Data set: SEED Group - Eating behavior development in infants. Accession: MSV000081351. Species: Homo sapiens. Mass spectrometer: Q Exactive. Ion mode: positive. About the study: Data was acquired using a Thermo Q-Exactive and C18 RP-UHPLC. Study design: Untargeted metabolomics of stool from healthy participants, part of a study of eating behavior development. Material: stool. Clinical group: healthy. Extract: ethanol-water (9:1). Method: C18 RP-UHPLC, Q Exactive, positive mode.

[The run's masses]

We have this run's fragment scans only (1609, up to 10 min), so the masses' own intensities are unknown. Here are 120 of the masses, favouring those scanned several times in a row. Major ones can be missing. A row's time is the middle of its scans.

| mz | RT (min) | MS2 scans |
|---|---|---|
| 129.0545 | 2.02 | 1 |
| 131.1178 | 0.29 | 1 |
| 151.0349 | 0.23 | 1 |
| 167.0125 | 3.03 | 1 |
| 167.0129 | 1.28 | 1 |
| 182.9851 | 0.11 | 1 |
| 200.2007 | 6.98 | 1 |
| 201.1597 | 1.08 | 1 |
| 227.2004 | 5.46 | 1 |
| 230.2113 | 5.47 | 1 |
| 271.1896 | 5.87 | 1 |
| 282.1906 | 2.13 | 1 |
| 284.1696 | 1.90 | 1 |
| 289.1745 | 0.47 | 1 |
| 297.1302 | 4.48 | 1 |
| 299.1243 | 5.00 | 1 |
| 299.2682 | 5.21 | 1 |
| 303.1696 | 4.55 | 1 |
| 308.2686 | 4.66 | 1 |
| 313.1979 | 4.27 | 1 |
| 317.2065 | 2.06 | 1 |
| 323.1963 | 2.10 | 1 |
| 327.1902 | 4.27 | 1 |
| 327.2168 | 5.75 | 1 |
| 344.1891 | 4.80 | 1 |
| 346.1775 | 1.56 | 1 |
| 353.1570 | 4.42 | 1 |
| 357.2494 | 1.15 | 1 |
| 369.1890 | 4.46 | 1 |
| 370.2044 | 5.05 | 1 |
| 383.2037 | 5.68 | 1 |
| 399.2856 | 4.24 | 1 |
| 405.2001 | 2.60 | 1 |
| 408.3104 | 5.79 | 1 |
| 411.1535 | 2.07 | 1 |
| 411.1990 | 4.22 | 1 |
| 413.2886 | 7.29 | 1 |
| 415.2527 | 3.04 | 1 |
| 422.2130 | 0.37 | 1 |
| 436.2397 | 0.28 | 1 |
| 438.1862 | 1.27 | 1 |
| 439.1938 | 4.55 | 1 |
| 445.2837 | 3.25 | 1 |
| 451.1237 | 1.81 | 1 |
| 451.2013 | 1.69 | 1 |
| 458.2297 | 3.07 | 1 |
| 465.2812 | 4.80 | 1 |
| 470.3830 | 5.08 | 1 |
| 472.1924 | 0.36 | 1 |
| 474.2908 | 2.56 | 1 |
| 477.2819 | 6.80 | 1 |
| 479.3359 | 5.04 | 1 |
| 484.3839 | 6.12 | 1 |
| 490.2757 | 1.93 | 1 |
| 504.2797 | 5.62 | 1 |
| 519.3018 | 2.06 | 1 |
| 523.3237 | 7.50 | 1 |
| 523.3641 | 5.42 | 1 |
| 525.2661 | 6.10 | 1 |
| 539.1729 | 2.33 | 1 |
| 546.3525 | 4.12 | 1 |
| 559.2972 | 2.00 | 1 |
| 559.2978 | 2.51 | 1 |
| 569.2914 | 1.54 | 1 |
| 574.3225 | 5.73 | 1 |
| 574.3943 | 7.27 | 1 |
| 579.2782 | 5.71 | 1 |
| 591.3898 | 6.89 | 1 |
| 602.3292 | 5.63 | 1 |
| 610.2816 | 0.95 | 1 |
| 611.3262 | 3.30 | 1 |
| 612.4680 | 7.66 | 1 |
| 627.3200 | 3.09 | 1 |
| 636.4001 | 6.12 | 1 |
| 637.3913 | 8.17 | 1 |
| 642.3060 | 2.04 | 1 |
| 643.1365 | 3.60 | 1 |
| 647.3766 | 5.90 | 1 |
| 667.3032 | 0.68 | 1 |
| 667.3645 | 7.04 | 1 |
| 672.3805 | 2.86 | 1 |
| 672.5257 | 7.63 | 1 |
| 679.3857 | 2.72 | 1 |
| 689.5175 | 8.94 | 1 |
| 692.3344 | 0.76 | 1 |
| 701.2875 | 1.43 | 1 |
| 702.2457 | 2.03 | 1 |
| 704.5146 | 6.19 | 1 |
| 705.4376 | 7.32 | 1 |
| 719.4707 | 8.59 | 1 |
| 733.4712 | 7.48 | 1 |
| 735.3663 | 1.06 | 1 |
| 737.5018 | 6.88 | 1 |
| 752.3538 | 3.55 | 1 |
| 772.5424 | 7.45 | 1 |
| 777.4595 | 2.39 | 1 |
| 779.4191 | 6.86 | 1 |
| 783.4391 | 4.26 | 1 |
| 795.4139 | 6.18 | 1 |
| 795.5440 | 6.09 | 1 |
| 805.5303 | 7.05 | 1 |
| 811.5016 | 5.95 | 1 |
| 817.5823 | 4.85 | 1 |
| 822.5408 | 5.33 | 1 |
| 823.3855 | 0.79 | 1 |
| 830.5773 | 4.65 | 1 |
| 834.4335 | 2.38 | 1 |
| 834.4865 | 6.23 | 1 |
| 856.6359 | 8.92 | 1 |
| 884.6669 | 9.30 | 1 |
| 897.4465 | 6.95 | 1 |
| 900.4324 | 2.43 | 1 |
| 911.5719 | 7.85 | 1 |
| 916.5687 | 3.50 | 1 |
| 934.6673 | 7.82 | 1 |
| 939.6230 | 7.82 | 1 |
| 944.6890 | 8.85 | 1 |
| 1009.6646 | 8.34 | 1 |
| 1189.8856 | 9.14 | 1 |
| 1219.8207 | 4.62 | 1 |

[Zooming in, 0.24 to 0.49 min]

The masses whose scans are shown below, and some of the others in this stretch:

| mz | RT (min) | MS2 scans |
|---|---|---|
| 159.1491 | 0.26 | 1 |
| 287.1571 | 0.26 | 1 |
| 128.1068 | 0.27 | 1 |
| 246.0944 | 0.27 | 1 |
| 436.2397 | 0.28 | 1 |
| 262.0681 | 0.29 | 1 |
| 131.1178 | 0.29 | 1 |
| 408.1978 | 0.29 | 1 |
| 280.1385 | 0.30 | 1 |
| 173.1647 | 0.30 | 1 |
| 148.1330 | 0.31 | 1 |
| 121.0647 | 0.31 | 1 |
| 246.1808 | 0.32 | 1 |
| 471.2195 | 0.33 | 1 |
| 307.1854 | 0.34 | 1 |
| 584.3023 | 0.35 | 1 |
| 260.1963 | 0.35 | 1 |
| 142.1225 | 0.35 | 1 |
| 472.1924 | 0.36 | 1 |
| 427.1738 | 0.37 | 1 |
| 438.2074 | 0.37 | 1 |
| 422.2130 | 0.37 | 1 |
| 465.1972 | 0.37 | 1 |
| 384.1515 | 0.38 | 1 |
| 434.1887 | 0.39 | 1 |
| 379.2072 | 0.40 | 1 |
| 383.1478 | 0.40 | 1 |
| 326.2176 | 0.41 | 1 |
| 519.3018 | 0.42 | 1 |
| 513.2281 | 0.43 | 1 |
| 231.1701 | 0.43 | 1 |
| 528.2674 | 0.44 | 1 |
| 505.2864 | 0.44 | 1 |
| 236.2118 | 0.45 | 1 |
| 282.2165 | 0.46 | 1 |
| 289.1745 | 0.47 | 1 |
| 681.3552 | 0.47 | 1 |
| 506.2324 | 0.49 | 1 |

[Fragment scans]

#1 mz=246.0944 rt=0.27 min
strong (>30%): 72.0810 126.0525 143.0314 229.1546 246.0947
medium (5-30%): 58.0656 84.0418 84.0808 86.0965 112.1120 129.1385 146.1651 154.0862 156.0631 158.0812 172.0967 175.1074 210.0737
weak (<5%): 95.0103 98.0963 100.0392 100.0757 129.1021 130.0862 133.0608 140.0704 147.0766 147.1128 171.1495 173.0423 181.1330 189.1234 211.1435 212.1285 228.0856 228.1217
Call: The ion is C8H17NNaO6+. This scan alone may not settle the call.
Peak assignments:
- 58.0656 C3H8N+ (C5H9NaO6 lost)
- 72.0810 C4H10N+ (C4H7NaO6 lost)
- 84.0418 C2H7NNaO+ (C6H10O5 lost)
- 84.0808 C5H10N+ (C3H7NaO6 lost)
- 86.0965 C5H12N+ (C3H5NaO6 lost)
- 95.0103 C3H4NaO2+ (C5H13NO4 lost)
- 100.0757 C5H10NO+ (C3H7NaO5 lost)
- 126.0525 C4H9NNaO2+ (C4H8O4 lost)
- 140.0704 C7H10NO2+
- 143.0314 C4H8NaO4+ (C4H9NO2 lost)
- 154.0862 C8H12NO2+
- 156.0631 C5H11NNaO3+ (C3H6O3 lost)
- 158.0812 C7H12NO3+
- 172.0967 C8H14NO3+
- 173.0423 C5H10NaO5+ (C3H7NO lost)
- 246.0947 precursor

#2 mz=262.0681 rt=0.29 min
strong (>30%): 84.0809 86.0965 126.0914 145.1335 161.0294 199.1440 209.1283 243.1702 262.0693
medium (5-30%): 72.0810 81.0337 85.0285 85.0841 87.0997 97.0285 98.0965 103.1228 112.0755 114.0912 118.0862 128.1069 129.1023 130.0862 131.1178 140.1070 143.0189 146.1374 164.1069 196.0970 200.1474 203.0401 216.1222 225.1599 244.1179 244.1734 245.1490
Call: Fragments with one fitting formula: 129.1023 C6H13N2O+, 126.0914 C7H12NO+, 118.0862 C5H12NO2+, 112.0755 C6H10NO+, 97.0285 C5H5O2+, 85.0285 C4H5O2+, 84.0809 C5H10N+, 81.0337 C5H5O+, 72.0810 C4H10N+. Possible markers: 84.0809 (lysine or pipecolate immonium).

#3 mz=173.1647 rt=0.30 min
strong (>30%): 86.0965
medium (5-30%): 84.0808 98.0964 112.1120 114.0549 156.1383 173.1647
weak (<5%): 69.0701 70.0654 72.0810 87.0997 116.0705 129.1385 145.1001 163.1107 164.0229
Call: C9H21N2O+; most likely C9H20N2O as [M+H]+. No structure assigned.
Peak assignments:
- 84.0808 C5H10N+ (C4H11NO lost)
- 86.0965 C5H12N+ (C4H9NO lost)
- 98.0964 C6H12N+ (C3H9NO lost)
- 112.1120 C7H14N+ (C2H7NO lost)
- 129.1385 C7H17N2+ (C2H4O lost)
- 156.1383 C9H18NO+ (NH3 lost)
- 173.1647 precursor

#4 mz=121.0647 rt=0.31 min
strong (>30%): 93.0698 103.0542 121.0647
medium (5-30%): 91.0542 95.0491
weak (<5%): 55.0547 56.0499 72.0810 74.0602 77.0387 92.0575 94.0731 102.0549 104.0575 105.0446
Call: The ion is C8H9O+.
Peak assignments:
- 77.0387 C6H5+ (C2H4O lost)
- 91.0542 C7H7+ (CH2O lost)
- 93.0698 C7H9+ (CO lost)
- 95.0491 C6H7O+ (C2H2 lost)
- 103.0542 C8H7+ (H2O lost)
- 121.0647 precursor

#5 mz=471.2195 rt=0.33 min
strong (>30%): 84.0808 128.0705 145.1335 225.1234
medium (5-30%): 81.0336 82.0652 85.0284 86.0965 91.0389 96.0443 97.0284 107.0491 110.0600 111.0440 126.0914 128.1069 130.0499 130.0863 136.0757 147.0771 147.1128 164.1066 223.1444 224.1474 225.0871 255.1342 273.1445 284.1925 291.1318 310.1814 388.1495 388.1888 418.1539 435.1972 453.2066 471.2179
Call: Precursor loses 2 H2O to 435.1972, C12H20O10 to 147.1128. Fragments with one fitting formula: 147.1128 C6H15N2O2+, 145.1335 C7H17N2O+, 136.0757 C8H10NO+, 130.0863 C6H12NO2+, 130.0499 C5H8NO3+, 128.1069 C7H14NO+, 128.0705 C6H10NO2+, 126.0914 C7H12NO+, 111.0440 C6H7O2+, 110.0600 C6H8NO+, 107.0491 C7H7O+, 97.0284 C5H5O2+, 96.0443 C5H6NO+, 91.0389 C3H7O3+, 86.0965 C5H12N+, 85.0284 C4H5O2+, 84.0808 C5H10N+, 82.0652 C5H8N+, 81.0336 C5H5O+. Possible markers: 86.0965 (leucine or isoleucine immonium), 84.0808 (lysine or pipecolate immonium). Ranked ion formulas (unconfirmed): C19H31N6O8+, score 0.27. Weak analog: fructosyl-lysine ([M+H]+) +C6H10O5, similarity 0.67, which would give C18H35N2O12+.

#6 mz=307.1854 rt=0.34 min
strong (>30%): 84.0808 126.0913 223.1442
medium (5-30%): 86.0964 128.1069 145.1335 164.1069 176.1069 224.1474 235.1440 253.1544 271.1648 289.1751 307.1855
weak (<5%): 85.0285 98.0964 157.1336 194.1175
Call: C13H27N2O6+; most likely C13H26N2O6 as [M+H]+. No structure assigned.
Peak assignments:
- 84.0808 C5H10N+
- 86.0964 C5H12N+
- 126.0913 C7H12NO+ (C6H15NO5 lost)
- 128.1069 C7H14NO+ (C6H13NO5 lost)
- 145.1335 C7H17N2O+ (C6H10O5 lost)
- 164.1069 C10H14NO+
- 176.1069 C11H14NO+
- 223.1442 C12H19N2O2+
- 235.1440 C13H19N2O2+
- 253.1544 C13H21N2O3+ (3 H2O lost)
- 271.1648 C13H23N2O4+ (2 H2O lost)
- 289.1751 C13H25N2O5+ (H2O lost)
- 307.1855 precursor
Structure candidates for C13H26N2O6 [M+H]+, most likely first:
- CC(=O)NCCCCCNCC(=O)C(O)C(O)C(O)CO (in silico) 0.18
- CC(=O)NCCCCCNCC1(O)OC(CO)C(O)C1O (in silico) 0.03
- something else 0.79

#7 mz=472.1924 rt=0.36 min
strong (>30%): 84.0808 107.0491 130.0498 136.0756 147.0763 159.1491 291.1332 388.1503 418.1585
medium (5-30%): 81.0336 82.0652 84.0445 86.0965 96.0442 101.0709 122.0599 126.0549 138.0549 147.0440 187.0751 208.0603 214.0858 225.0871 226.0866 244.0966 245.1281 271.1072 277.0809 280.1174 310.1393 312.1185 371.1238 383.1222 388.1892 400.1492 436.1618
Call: Precursor loses C6H10O5 to 310.1393. Fragments with one fitting formula: 159.1491 C8H19N2O+, 147.0763 C5H11N2O3+, 138.0549 C7H8NO2+, 136.0756 C8H10NO+, 130.0498 C5H8NO3+, 126.0549 C6H8NO2+, 122.0599 C7H8NO+, 107.0491 C7H7O+, 101.0709 C4H9N2O+, 86.0965 C5H12N+, 84.0808 C5H10N+, 84.0445 C4H6NO+, 82.0652 C5H8N+, 81.0336 C5H5O+. Possible markers: 136.0756 (tyrosine immonium), 84.0808 (lysine or pipecolate immonium), 84.0445 (glutamate or glutamine fragment). Ranked ion formulas (unconfirmed): C20H30N3O10+, score 0.13.

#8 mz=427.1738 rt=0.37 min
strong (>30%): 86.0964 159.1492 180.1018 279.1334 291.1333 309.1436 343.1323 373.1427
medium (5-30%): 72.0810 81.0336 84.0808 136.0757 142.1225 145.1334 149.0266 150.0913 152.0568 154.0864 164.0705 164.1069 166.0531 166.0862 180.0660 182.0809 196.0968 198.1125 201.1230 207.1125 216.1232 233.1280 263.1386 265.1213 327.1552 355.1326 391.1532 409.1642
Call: Precursor loses 2 H2O to 391.1532, 3 H2O to 373.1427, C6H10O5 to 265.1213. Fragments with one fitting formula: 164.1069 C10H14NO+, 159.1492 C8H19N2O+, 154.0864 C8H12NO2+, 150.0913 C9H12NO+, 145.1334 C7H17N2O+, 142.1225 C8H16NO+, 136.0757 C8H10NO+, 86.0964 C5H12N+, 84.0808 C5H10N+, 81.0336 C5H5O+, 72.0810 C4H10N+. Possible markers: 86.0964 (leucine or isoleucine immonium). Ranked ion formulas (unconfirmed): C16H31N2O9S+, score 0.24.

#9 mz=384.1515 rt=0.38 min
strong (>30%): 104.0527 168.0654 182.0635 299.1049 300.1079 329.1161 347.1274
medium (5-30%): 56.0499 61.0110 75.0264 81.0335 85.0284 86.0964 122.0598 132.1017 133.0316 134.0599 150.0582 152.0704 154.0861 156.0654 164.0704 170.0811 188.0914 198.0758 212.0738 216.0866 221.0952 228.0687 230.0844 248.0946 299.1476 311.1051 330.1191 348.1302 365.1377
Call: Ion formula probably C14H26NO11+. This scan alone may not settle the call.

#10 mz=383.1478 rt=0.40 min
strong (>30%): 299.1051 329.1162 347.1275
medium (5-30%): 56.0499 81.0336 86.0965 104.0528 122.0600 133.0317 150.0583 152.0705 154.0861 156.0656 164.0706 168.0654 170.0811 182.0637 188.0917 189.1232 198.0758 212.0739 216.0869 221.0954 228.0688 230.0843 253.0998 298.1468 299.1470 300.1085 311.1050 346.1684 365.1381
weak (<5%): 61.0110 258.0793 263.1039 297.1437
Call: C14H27N2O8S+; most likely C14H26N2O8S as [M+H]+. No structure assigned. This scan alone may not settle the call.
Peak assignments:
- 56.0499 C3H6N+
- 61.0110 C2H5S+
- 81.0336 C5H5O+
- 86.0965 C5H12N+
- 104.0528 C4H10NS+
- 122.0600 C7H8NO+
- 133.0317 C5H9O2S+
- 150.0583 C5H12NO2S+
- 152.0705 C8H10NO2+
- 154.0861 C8H12NO2+
- 156.0656 C7H10NO3+
- 164.0706 C9H10NO2+
- 168.0654 C8H10NO3+
- 170.0811 C8H12NO3+
- 182.0637 C9H12NOS+
- 188.0917 C8H14NO4+ (C6H13NO4S lost)
- 189.1232 C8H17N2O3+ (C6H10O5S lost)
- 198.0758 C9H12NO4+
- 216.0869 C9H14NO5+ (C5H13NO3S lost)
- 221.0954 C8H17N2O3S+ (C6H10O5 lost)
- 230.0843 C10H16NO3S+ (C4H11NO5 lost)
- 253.0998 C12H17N2O2S+
- 258.0793 C11H16NO4S+
- 263.1039 C13H15N2O4+
- 297.1437 C14H21N2O5+
- 299.1051 C13H19N2O4S+
- 311.1050 C14H19N2O4S+
- 329.1162 C14H21N2O5S+ (3 H2O lost)
- 347.1275 C14H23N2O6S+ (2 H2O lost)
- 365.1381 C14H25N2O7S+ (H2O lost)
Structure candidates for C14H26N2O8S [M+H]+, most likely first:
- CSCCC(NCC(=O)C(O)C(O)C(O)CO)C(=O)NC(C)C(=O)O (in silico) 0.07
- CSCCC(NC(=O)C(C)NCC(=O)C(O)C(O)C(O)CO)C(=O)O (in silico) 0.03
- something else 0.90

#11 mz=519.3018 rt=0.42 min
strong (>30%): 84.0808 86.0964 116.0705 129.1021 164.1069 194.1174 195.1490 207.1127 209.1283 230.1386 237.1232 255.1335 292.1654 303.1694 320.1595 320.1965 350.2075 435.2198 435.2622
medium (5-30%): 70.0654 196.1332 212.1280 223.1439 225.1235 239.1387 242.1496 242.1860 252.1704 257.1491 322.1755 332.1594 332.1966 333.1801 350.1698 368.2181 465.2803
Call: C23H43N4O9+; most likely C23H42N4O9 as [M+H]+. No structure assigned. This scan alone may not settle the call.
Peak assignments:
- 70.0654 C4H8N+
- 84.0808 C5H10N+
- 86.0964 C5H12N+
- 116.0705 C5H10NO2+
- 129.1021 C6H13N2O+
- 164.1069 C10H14NO+
- 194.1174 C11H16NO2+
- 195.1490 C11H19N2O+
- 196.1332 C11H18NO2+
- 207.1127 C11H15N2O2+
- 209.1283 C11H17N2O2+
- 212.1280 C11H18NO3+
- 223.1439 C12H19N2O2+
- 225.1235 C11H17N2O3+
- 230.1386 C11H20NO4+
- 237.1232 C12H17N2O3+
- 239.1387 C12H19N2O3+
- 242.1496 C11H20N3O3+
- 242.1860 C12H24N3O2+
- 252.1704 C13H22N3O2+
- 255.1335 C12H19N2O4+
- 257.1491 C12H21N2O4+
- 332.1594 C14H24N2O7+•
- 332.1966 C20H28O4+•
- 350.2075 C20H30O5+•
- 368.2181 C18H30N3O5+ (C5H13NO4 lost)
- 435.2198 C18H33N3O9+•
- 435.2622 C22H35N4O5+
- 465.2803 C21H41N2O9+ (C2H2N2 lost)

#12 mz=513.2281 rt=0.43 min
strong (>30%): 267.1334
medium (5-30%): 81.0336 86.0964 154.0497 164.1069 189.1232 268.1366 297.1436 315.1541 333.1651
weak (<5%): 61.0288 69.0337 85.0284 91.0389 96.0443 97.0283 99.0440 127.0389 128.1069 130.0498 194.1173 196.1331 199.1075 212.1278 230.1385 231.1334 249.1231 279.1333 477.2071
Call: Ion formula probably C20H37N2O13+.
Peak assignments:
- 81.0336 C5H5O+
- 85.0284 C4H5O2+
- 86.0964 C5H12N+
- 154.0497 C7H8NO3+
- 164.1069 C10H14NO+
- 189.1232 C8H17N2O3+
- 267.1334 C13H19N2O4+
- 279.1333 C14H19N2O4+
- 315.1541 C14H23N2O6+ (C6H14O7 lost)
- 333.1651 C14H25N2O7+ (C6H12O6 lost)

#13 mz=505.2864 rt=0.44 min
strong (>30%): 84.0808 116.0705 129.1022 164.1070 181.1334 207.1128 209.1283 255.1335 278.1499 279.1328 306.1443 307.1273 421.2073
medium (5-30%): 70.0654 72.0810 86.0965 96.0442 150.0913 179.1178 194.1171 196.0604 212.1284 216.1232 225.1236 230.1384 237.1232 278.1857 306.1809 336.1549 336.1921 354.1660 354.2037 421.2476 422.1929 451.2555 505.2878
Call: Ion formula probably C22H41N4O9+.
Peak assignments:
- 70.0654 C4H8N+
- 72.0810 C4H10N+
- 84.0808 C5H10N+
- 86.0965 C5H12N+
- 96.0442 C5H6NO+
- 116.0705 C5H10NO2+
- 129.1022 C6H13N2O+
- 150.0913 C9H12NO+
- 164.1070 C10H14NO+
- 179.1178 C10H15N2O+
- 181.1334 C10H17N2O+
- 194.1171 C11H16NO2+
- 196.0604 C9H10NO4+
- 207.1128 C11H15N2O2+
- 209.1283 C11H17N2O2+
- 212.1284 C11H18NO3+
- 216.1232 C10H18NO4+
- 225.1236 C11H17N2O3+
- 230.1384 C11H20NO4+
- 237.1232 C12H17N2O3+
- 255.1335 C12H19N2O4+
- 278.1857 C15H24N3O2+
- 336.1921 C19H28O5+•
- 354.1660 C18H26O7+•
- 421.2073 C20H29N4O6+
- 451.2555 C22H35N4O6+ (3 H2O lost)
- 505.2878 precursor

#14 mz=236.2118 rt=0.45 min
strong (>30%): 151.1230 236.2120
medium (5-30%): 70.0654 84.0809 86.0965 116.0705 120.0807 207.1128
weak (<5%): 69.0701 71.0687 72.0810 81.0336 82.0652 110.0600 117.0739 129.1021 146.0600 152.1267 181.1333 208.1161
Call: Ion formula probably C14H26N3+.
Peak assignments:
- 70.0654 C4H8N+ (C10H18N2 lost)
- 72.0810 C4H10N+ (C10H16N2 lost)
- 84.0809 C5H10N+ (C9H16N2 lost)
- 86.0965 C5H12N+ (C9H14N2 lost)
- 120.0807 C8H10N+ (C6H16N2 lost)
- 151.1230 C9H15N2+ (C5H11N lost)
- 236.2120 precursor

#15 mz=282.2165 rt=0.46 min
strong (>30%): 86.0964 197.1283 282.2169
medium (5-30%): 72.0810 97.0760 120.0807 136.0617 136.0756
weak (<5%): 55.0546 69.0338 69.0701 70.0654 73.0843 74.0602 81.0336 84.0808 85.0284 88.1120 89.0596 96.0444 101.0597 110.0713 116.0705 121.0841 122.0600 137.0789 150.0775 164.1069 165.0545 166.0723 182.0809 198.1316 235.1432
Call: C15H28N3O2+; most likely C15H27N3O2 as [M+H]+. No structure assigned. This scan alone may not settle the call.
Peak assignments:
- 69.0701 C5H9+
- 70.0654 C4H8N+
- 72.0810 C4H10N+
- 84.0808 C5H10N+ (C10H18N2O2 lost)
- 86.0964 C5H12N+ (C10H16N2O2 lost)
- 88.1120 C5H14N+ (C10H14N2O2 lost)
- 97.0760 C5H9N2+ (C10H19NO2 lost)
- 120.0807 C8H10N+ (C7H18N2O2 lost)
- 122.0600 C7H8NO+ (C8H20N2O lost)
- 136.0756 C8H10NO+ (C7H18N2O lost)
- 164.1069 C10H14NO+ (C5H14N2O lost)
- 197.1283 C10H17N2O2+ (C5H11N lost)
- 282.2169 precursor

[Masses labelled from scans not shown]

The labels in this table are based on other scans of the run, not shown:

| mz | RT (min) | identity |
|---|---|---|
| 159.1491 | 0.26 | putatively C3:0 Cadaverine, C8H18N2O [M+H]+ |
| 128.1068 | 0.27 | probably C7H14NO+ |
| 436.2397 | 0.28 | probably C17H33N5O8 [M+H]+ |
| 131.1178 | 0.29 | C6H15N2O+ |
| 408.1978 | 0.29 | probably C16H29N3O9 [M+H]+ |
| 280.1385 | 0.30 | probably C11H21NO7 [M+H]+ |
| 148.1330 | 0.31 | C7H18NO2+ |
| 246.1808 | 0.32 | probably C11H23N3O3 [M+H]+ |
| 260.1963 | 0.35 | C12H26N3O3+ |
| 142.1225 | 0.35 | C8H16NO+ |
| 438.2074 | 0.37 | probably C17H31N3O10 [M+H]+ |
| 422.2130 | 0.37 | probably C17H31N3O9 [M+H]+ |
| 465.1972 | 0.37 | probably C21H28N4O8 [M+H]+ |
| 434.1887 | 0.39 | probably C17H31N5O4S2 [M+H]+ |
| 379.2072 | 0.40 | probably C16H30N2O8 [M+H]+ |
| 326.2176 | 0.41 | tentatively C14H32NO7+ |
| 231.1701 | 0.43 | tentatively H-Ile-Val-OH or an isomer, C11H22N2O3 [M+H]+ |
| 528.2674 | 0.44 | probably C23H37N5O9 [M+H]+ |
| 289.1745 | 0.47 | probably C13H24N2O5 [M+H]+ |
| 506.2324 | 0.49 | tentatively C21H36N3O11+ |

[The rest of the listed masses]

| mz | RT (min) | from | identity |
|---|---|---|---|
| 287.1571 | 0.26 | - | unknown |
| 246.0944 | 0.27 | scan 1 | probably C8H17NNaO6+ |
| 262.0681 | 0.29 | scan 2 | unknown |
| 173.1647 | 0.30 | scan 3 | probably C9H20N2O [M+H]+ |
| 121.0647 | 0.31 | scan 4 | C8H9O+ |
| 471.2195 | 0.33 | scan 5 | unknown |
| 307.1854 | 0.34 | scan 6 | probably C13H26N2O6 [M+H]+ |
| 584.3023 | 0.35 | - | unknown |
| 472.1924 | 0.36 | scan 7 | unknown |
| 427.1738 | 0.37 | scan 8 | unknown |
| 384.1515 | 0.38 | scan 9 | tentatively C14H26NO11+ |
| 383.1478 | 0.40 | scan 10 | probably C14H26N2O8S [M+H]+ |
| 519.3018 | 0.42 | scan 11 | probably C23H42N4O9 [M+H]+ |
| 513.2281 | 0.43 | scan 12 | tentatively C20H37N2O13+ |
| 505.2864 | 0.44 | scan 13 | tentatively C22H41N4O9+ |
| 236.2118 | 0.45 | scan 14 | tentatively C14H26N3+ |
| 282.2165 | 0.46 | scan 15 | probably C15H27N3O2 [M+H]+ |
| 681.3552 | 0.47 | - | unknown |